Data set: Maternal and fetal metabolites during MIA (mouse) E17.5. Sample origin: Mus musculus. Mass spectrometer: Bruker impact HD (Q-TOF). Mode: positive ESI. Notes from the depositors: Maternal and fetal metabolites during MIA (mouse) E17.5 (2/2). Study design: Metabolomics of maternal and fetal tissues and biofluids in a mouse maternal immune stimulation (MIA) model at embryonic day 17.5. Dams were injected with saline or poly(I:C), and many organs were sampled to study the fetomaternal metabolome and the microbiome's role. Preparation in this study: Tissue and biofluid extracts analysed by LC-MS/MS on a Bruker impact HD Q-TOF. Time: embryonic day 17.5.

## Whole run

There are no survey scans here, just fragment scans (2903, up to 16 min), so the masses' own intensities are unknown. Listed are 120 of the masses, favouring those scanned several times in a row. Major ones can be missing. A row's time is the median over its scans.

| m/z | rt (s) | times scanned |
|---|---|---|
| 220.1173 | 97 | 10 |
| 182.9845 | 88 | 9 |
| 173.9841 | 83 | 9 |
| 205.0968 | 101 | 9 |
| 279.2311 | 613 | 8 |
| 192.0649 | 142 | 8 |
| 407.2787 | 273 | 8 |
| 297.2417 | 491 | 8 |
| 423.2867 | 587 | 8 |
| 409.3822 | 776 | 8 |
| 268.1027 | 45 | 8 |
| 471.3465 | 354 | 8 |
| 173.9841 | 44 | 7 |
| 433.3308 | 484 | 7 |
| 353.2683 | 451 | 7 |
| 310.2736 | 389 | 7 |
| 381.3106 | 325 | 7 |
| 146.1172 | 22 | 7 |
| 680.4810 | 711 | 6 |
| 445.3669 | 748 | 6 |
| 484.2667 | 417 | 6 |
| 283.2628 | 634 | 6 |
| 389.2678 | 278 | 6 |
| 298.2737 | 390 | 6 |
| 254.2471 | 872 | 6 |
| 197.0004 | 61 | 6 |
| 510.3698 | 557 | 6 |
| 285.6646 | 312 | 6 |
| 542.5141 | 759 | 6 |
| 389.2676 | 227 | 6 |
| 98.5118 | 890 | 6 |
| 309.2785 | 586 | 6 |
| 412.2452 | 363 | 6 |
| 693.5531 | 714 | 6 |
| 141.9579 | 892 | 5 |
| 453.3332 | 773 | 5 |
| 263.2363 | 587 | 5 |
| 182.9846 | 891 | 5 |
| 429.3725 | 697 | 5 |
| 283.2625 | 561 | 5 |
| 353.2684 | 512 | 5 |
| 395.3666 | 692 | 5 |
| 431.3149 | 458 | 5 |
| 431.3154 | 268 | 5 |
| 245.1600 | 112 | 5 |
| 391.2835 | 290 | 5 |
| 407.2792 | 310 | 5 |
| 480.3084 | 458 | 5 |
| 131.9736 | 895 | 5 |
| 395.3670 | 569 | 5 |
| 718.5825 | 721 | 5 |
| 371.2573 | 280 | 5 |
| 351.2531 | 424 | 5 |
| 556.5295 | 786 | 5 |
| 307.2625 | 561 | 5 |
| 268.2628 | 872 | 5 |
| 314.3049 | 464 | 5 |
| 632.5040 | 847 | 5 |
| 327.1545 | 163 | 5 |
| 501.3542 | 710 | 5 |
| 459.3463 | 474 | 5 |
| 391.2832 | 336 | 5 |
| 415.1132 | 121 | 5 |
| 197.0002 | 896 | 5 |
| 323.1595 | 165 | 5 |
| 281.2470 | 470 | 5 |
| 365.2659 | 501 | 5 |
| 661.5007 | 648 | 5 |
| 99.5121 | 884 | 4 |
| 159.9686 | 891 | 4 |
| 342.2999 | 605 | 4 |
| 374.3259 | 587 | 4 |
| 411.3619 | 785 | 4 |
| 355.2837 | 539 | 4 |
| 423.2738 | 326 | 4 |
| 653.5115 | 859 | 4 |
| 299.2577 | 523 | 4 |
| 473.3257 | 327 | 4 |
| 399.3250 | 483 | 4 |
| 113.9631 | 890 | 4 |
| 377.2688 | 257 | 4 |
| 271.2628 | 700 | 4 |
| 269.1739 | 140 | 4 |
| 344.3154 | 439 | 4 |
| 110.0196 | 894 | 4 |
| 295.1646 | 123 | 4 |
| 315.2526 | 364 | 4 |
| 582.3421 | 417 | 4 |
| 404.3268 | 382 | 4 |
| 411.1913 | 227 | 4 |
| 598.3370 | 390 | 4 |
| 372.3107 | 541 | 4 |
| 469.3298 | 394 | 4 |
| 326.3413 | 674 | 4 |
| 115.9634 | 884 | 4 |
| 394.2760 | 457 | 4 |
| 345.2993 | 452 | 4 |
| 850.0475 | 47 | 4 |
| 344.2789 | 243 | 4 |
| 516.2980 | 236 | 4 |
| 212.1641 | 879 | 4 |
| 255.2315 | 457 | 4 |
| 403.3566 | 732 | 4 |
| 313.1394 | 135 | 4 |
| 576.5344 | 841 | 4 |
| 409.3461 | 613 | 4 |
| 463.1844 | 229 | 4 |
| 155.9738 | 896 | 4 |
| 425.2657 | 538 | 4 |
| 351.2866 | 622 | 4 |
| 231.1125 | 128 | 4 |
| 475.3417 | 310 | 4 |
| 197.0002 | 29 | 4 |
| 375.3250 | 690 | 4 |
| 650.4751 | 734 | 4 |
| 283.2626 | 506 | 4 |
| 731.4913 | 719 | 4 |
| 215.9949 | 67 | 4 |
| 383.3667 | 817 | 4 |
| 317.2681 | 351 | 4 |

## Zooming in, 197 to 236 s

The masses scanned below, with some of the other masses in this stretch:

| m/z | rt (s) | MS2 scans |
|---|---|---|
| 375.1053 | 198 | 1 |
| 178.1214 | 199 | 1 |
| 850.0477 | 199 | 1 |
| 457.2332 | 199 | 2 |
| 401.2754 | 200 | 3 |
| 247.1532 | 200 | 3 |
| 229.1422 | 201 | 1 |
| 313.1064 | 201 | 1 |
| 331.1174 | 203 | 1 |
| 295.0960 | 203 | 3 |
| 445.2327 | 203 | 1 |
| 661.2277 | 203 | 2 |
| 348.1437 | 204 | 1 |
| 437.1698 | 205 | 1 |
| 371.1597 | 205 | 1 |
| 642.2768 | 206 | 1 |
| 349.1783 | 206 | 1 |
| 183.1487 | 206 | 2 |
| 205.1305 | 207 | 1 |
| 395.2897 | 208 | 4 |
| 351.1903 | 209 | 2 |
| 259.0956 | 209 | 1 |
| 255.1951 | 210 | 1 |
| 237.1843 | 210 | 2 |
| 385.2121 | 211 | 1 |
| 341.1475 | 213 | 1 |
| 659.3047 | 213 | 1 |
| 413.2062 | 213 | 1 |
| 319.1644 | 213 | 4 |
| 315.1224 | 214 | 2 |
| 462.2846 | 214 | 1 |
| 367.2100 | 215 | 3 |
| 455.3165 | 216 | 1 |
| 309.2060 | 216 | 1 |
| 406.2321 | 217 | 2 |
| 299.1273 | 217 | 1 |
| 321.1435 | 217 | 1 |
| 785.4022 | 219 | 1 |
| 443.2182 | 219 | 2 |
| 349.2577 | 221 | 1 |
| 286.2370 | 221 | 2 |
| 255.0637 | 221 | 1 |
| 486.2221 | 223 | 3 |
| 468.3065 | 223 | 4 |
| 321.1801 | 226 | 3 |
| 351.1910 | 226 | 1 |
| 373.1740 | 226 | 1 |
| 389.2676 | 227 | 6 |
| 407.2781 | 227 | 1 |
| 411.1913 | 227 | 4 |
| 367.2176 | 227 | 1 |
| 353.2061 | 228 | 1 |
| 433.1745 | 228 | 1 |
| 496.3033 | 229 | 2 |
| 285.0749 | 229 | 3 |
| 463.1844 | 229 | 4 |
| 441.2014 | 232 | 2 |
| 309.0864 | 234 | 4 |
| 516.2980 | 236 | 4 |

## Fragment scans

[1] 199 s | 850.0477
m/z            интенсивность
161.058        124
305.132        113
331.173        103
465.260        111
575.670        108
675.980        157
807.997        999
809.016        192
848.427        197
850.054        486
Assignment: Precursor loses C3H6 to 807.997.

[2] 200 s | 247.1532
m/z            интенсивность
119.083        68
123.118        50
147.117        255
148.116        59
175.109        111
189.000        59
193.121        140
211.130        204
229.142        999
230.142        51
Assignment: Precursor loses H2O to 229.142, 3 H2O to 193.121. Formula candidates: C12H23O5+, score 0.67. The first would be C12H22O5 as [M+H]+. Under C12H23O5+: assigned product ions: 229.142 C12H21O4+, 193.121 C12H17O2+, 147.117 C11H15+.

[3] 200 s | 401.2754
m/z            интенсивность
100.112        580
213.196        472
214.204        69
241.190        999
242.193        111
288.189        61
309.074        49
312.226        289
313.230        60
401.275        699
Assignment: Fragments with one fitting formula: 100.112 C6H14N+. Formula candidates: C19H37N4O5+, score 0.11.

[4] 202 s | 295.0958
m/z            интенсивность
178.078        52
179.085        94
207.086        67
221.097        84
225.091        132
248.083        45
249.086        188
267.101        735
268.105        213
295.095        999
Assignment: Ion formula C18H15O4+; adduct and structure open.
Peak assignments:
179.085 = C14H11+ (loss of C4H4O4)
225.091 = C15H13O2+ (loss of C3H2O2)
267.101 = C17H15O3+ (loss of CO)
295.095 = precursor

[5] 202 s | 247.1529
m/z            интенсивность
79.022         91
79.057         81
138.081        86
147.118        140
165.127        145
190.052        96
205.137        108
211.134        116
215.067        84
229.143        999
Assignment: Formula candidates: C12H23O5+, score 0.51. The first would be C12H22O5 as [M+H]+. Under C12H23O5+: assigned ions: 229.143 C12H21O4+, 165.127 C11H17O+.

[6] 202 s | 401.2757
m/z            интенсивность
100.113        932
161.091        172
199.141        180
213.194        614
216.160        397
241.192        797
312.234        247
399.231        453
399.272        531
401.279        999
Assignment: Fragments with one fitting formula: 161.091 C6H13N2O3+.

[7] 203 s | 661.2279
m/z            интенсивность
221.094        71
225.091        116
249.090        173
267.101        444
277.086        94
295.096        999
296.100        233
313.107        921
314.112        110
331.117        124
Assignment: Ion formula probably C36H37O12+.
Peak assignments:
221.094 = C16H13O+
249.090 = C17H13O2+
267.101 = C17H15O3+
277.086 = C18H13O3+
295.096 = C18H15O4+
313.107 = C18H17O5+
331.117 = C18H19O6+

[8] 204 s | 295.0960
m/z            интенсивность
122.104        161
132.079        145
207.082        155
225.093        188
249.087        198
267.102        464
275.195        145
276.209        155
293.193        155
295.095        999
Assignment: Ion formula C18H15O4+; adduct and structure open. A better scan would help confirm this.

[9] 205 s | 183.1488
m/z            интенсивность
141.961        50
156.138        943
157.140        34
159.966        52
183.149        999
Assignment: Ion C10H19N2O+, likely [M+H]+ of C10H18N2O; structure open. A better scan would help confirm this.
Peak assignments:
156.138 = C9H18NO+ (loss of HCN)
183.149 = precursor

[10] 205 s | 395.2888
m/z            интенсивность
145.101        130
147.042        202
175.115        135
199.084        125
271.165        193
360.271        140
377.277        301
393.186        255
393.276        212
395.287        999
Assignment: Precursor loses H2O to 377.277. Fragments with one fitting formula: 145.101 C11H13+.

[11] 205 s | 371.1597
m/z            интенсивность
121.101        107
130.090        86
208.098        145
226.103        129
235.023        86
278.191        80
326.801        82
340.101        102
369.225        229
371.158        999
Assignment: Fragments with one fitting formula: 121.101 C9H13+.

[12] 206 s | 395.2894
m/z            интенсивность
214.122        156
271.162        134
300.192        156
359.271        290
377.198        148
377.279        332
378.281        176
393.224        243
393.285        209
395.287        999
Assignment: Ion formula probably C22H39N2O4+.

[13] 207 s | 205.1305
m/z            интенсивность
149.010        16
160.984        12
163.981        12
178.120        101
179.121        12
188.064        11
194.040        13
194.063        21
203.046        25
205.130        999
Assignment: Comes out with scan 9, and together they fit one molecule, C10H18N2O, as [M+H]+ there and [M+Na]+ here. The ion is then C10H18N2NaO+.

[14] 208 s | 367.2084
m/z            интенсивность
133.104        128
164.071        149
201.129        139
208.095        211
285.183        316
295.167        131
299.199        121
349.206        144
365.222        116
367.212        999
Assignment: No confident match or formula.

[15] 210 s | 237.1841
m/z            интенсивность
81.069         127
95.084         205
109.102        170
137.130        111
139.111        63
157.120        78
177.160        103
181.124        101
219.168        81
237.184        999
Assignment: Ion formula C15H25O2+; adduct and structure open.

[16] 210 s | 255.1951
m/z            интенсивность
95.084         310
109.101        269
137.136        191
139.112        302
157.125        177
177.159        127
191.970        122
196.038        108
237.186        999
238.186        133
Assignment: Ion formula C15H27O3+; adduct and structure open.

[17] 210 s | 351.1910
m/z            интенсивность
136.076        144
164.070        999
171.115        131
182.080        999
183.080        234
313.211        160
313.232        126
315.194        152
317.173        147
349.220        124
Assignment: Ion C18H27N2O5+, likely [M+H]+ of C18H26N2O5; structure open.
Peak assignments:
136.076 = C8H10NO+
164.070 = C9H10NO2+ (loss of C9H17NO3)
182.080 = C9H12NO3+ (loss of C9H15NO2)

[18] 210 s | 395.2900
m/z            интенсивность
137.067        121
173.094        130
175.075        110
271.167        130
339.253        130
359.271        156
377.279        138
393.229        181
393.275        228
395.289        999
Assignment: Ion formula probably C22H39N2O4+. The call may need more than this one scan.

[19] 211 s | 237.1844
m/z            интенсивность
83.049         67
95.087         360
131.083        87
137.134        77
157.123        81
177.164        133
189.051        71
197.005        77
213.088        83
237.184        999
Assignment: Precursor loses C2H4O2 to 177.164. Fragments with one fitting formula: 83.049 C5H7O+.

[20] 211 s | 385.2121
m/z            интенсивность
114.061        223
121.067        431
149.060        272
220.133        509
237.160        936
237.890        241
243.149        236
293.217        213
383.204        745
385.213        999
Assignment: Ion formula probably C22H29N2O4+.

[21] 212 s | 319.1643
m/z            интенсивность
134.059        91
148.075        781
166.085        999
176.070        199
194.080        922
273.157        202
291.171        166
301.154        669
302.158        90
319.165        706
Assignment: Ion C17H23N2O4+, likely [M+H]+ of C17H22N2O4; structure open.
Peak assignments:
134.059 = C8H8NO+ (loss of C9H15NO3)
148.075 = C9H10NO+ (loss of C8H13NO3)
166.085 = C9H12NO2+ (loss of C8H11NO2)
176.070 = C10H10NO2+ (loss of C7H13NO2)
194.080 = C10H12NO3+ (loss of C7H11NO)
301.154 = C17H21N2O3+ (loss of H2O)
319.165 = precursor

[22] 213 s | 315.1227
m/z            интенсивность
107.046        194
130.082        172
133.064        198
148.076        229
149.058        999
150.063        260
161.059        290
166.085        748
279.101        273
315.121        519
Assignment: Ion formula probably C18H19O5+.

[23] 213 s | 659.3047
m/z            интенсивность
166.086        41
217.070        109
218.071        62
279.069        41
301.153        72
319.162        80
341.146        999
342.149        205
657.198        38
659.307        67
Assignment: Appears at about the same time as scan 21, and together they fit one molecule, C17H22N2O4, as [M+H]+ there and [2M+Na]+ here. That would make the ion C34H44N4NaO8+.
Peak assignments:
166.086 = C9H12NO2+
217.070 = C9H13O6+
279.069 = C9H12N4NaO5+
301.153 = C17H21N2O3+
319.162 = C15H24N2NaO4+
341.146 = C17H22N2NaO4+
659.307 = precursor

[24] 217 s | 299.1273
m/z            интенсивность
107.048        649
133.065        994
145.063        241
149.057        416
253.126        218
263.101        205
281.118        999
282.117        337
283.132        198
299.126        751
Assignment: [M+H]+ of C18H18O4; best candidate, uncertain: Enterolactone, O=C1OCC(Cc2cccc(O)c2)C1Cc1cccc(O)c1.

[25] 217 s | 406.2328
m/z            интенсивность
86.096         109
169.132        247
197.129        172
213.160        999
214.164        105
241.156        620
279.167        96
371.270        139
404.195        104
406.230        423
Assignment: Ion formula probably C21H32N3O5+.

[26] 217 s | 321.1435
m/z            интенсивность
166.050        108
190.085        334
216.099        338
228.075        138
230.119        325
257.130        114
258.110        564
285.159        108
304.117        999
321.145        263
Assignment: Ion formula probably C16H21N2O5+.
Peak assignments:
190.085 = C11H12NO2+ (loss of C5H9NO3)
258.110 = C15H16NO3+ (loss of CH5NO2)
304.117 = C16H18NO5+ (loss of NH3)
321.145 = precursor

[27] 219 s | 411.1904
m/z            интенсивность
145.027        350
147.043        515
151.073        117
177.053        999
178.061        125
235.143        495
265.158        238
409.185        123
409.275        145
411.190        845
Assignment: Ion C23H27N2O5+, likely [M+H]+ of C23H26N2O5; structure open. Likely class: Cinnamic acids and derivatives.
Ranked candidates for C23H26N2O5 [M+H]+:
COc1cc(C=CC(=O)NCCCCNC(=O)C=Cc2ccc(O)cc2)ccc1O (38%)
Coumaroyl feruloylputrescine, COc1cc(C=CC(=O)N(CCCCN)C(=O)C=Cc2ccc(O)cc2)ccc1O (4%)
not listed (58%)
Peak assignments:
145.027 = C9H5O2+
147.043 = C9H7O2+
177.053 = C10H9O3+
178.061 = C10H10O3+•
235.143 = C13H19N2O2+ (loss of C10H8O3)
265.158 = C19H21O+ (loss of C4H6N2O4)
411.190 = precursor

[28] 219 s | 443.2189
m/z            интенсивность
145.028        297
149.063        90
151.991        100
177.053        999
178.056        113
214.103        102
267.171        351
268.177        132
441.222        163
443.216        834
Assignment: Ion formula C24H31N2O6+; adduct and structure open. Likely class: Cinnamic acids and derivatives. A better scan would help confirm this.
Peak assignments:
145.028 = C9H5O2+
177.053 = C10H9O3+
443.216 = precursor

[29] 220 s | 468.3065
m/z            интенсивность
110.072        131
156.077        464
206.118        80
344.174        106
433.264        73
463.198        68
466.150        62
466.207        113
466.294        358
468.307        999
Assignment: Ion formula probably C24H42N3O6+.

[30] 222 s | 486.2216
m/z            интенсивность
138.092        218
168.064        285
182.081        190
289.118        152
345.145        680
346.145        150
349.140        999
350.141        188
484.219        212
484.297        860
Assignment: Fragments with one fitting formula: 138.092 C8H12NO+.

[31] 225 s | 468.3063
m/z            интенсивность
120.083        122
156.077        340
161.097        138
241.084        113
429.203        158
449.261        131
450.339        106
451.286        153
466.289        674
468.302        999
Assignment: Unassigned.

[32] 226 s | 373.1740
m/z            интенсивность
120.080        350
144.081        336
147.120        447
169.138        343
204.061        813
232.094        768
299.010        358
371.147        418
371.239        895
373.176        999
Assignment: Fragments with one fitting formula: 144.081 C10H10N+, 120.080 C8H10N+.

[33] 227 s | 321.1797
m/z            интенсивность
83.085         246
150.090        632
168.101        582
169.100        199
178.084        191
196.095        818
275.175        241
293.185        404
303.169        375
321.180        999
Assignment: Ion C17H25N2O4+, likely [M+H]+ of C17H24N2O4; structure open.
Peak assignments:
83.085 = C6H11+
150.090 = C9H12NO+ (loss of C8H13NO3)
168.101 = C9H14NO2+ (loss of C8H11NO2)
169.100 = C13H13+ (loss of C4H12N2O4)
196.095 = C10H14NO3+ (loss of C7H11NO)
275.175 = C16H23N2O2+ (loss of CH2O2)
293.185 = C16H25N2O3+ (loss of CO)
303.169 = C17H23N2O3+ (loss of H2O)
321.180 = precursor

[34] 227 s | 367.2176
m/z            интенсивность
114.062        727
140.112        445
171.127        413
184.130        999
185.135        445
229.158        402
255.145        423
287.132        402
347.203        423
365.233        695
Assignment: No confident match or formula.

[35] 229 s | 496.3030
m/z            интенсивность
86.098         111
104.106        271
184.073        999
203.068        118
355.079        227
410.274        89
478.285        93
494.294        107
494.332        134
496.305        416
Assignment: Tentatively the lipid PC 15:0 (C23H46NO8P, [M+H]+).
Peak assignments:
104.106 = C5H14NO+
184.073 = C5H15NO4P+
203.068 = C5H16O6P+
496.305 = precursor

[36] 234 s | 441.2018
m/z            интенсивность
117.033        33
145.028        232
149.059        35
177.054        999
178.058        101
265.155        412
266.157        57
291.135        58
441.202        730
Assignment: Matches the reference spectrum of Diferuloyl putrescine. Formula C24H28N2O6, ion [M+H]+, structure COc1cc(C=CC(=O)NCCCCNC(=O)C=Cc2ccc(O)c(OC)c2)ccc1O. No standard was run, so an isomer is possible. Class: Benzenoids > Phenols.
Peak assignments:
117.033 = C8H5O+
145.028 = C9H5O2+
149.059 = C9H9O2+ (*C=Cc1ccc(O)c(OC)c1)
177.054 = C10H9O3+ feruloyl acylium
265.155 = C14H21N2O3+ (*NCCCCNC(=O)C=Cc1ccc(O)c(OC)c1)
441.202 = precursor

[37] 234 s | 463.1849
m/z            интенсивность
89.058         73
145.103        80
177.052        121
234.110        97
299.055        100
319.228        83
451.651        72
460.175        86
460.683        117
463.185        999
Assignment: Appears at about the same time as scan 36, and the two masses fit one molecule, C24H28N2O6, as [M+H]+ there and [M+Na]+ here. The ion is then C24H28N2NaO6+.

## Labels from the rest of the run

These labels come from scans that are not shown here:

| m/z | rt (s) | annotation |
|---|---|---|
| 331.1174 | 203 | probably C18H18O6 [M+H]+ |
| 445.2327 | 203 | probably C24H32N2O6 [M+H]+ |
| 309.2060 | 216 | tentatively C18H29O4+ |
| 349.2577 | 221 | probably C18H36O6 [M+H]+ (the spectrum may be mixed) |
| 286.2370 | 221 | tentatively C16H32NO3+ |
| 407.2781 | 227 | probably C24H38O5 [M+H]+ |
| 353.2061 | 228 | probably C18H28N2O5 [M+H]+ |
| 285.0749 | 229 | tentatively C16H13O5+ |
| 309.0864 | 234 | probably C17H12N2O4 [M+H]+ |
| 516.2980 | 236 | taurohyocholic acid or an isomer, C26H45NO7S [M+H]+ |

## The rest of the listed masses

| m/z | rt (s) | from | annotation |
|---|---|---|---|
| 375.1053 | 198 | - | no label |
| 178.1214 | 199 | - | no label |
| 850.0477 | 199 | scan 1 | no label |
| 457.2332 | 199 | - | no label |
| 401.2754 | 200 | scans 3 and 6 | no label |
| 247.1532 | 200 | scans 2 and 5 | no label |
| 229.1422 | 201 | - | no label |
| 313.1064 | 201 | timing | probably [M+H-H2O]+ of the molecule that gives 331.1174 (C18H18O6) |
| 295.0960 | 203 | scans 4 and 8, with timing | probably [M+H-2H2O]+ of the molecule that gives 331.1174 (C18H18O6) |
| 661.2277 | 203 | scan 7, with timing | probably [2M+H]+ of the molecule that gives 331.1174 (C18H18O6) |
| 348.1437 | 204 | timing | probably [M+NH4]+ of the molecule that gives 331.1174 (C18H18O6) |
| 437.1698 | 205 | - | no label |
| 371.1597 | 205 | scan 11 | no label |
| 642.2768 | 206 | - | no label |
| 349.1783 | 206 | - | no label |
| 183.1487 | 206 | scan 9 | probably C10H18N2O [M+H]+ |
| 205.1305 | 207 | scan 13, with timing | probably [M+Na]+ of the molecule that gives 183.1487 (C10H18N2O) |
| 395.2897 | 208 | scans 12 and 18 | tentatively C22H39N2O4+ |
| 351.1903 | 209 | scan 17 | probably C18H26N2O5 [M+H]+ |
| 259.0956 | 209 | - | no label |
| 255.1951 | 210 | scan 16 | probably C15H27O3+ |
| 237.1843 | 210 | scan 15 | probably C15H25O2+ |
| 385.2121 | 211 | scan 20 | tentatively C22H29N2O4+ |
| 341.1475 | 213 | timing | probably [M+Na]+ of the molecule that gives 319.1644 (C17H22N2O4) |
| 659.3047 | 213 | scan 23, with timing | probably [2M+Na]+ of the molecule that gives 319.1644 (C17H22N2O4) |
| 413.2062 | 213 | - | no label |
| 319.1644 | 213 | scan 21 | probably C17H22N2O4 [M+H]+ |
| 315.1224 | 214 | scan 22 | tentatively C18H19O5+ |
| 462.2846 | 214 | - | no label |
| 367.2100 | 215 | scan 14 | no label |
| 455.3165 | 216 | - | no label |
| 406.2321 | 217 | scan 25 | tentatively C21H32N3O5+ |
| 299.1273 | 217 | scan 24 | tentatively Enterolactone, C18H18O4 [M+H]+ |
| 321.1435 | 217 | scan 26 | tentatively C16H21N2O5+ |
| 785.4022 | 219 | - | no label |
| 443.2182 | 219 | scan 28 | probably C24H31N2O6+ |
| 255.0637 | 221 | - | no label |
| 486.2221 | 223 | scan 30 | no label |
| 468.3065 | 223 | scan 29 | tentatively C24H42N3O6+ |
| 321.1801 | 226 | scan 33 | probably C17H24N2O4 [M+H]+ |
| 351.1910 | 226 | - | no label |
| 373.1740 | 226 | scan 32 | no label |
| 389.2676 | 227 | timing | probably [M+H-H2O]+ of the molecule that gives 407.2781 (C24H38O5) |
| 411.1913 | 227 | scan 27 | probably C23H26N2O5 [M+H]+ |
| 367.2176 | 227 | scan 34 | no label |
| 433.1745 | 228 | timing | probably [M+Na]+ of the molecule that gives 411.1913 (C23H26N2O5) |
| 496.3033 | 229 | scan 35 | tentatively PC 15:0, C23H46NO8P [M+H]+ |
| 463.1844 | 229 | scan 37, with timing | probably [M+Na]+ of the molecule that gives 441.2014 (putatively Diferuloyl putrescine) |
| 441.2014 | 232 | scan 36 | putatively Diferuloyl putrescine, C24H28N2O6 [M+H]+ |

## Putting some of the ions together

- At 203 s, 5 masses probably come from one molecule, C18H18O6: 331.1174 [M+H]+, 348.1437 [M+NH4]+, 313.1064 [M+H-H2O]+, 295.0960 [M+H-2H2O]+ and 661.2277 [2M+H]+.
- At 206 s, 2 masses probably come from one molecule, C10H18N2O: 183.1487 [M+H]+ and 205.1305 [M+Na]+.
- At 213 s, 3 masses probably come from one molecule, C17H22N2O4: 319.1644 [M+H]+, 341.1475 [M+Na]+ and 659.3047 [2M+Na]+.
- At 227 s, 2 masses probably come from one molecule, C24H38O5: 407.2781 [M+H]+ and 389.2676 [M+H-H2O]+.
- At 227 s, 2 masses probably come from one molecule, C23H26N2O5: 411.1913 [M+H]+ and 433.1745 [M+Na]+.
- At 232 s, 2 masses probably come from one molecule, putatively Diferuloyl putrescine (C24H28N2O6): 441.2014 [M+H]+ and 463.1844 [M+Na]+.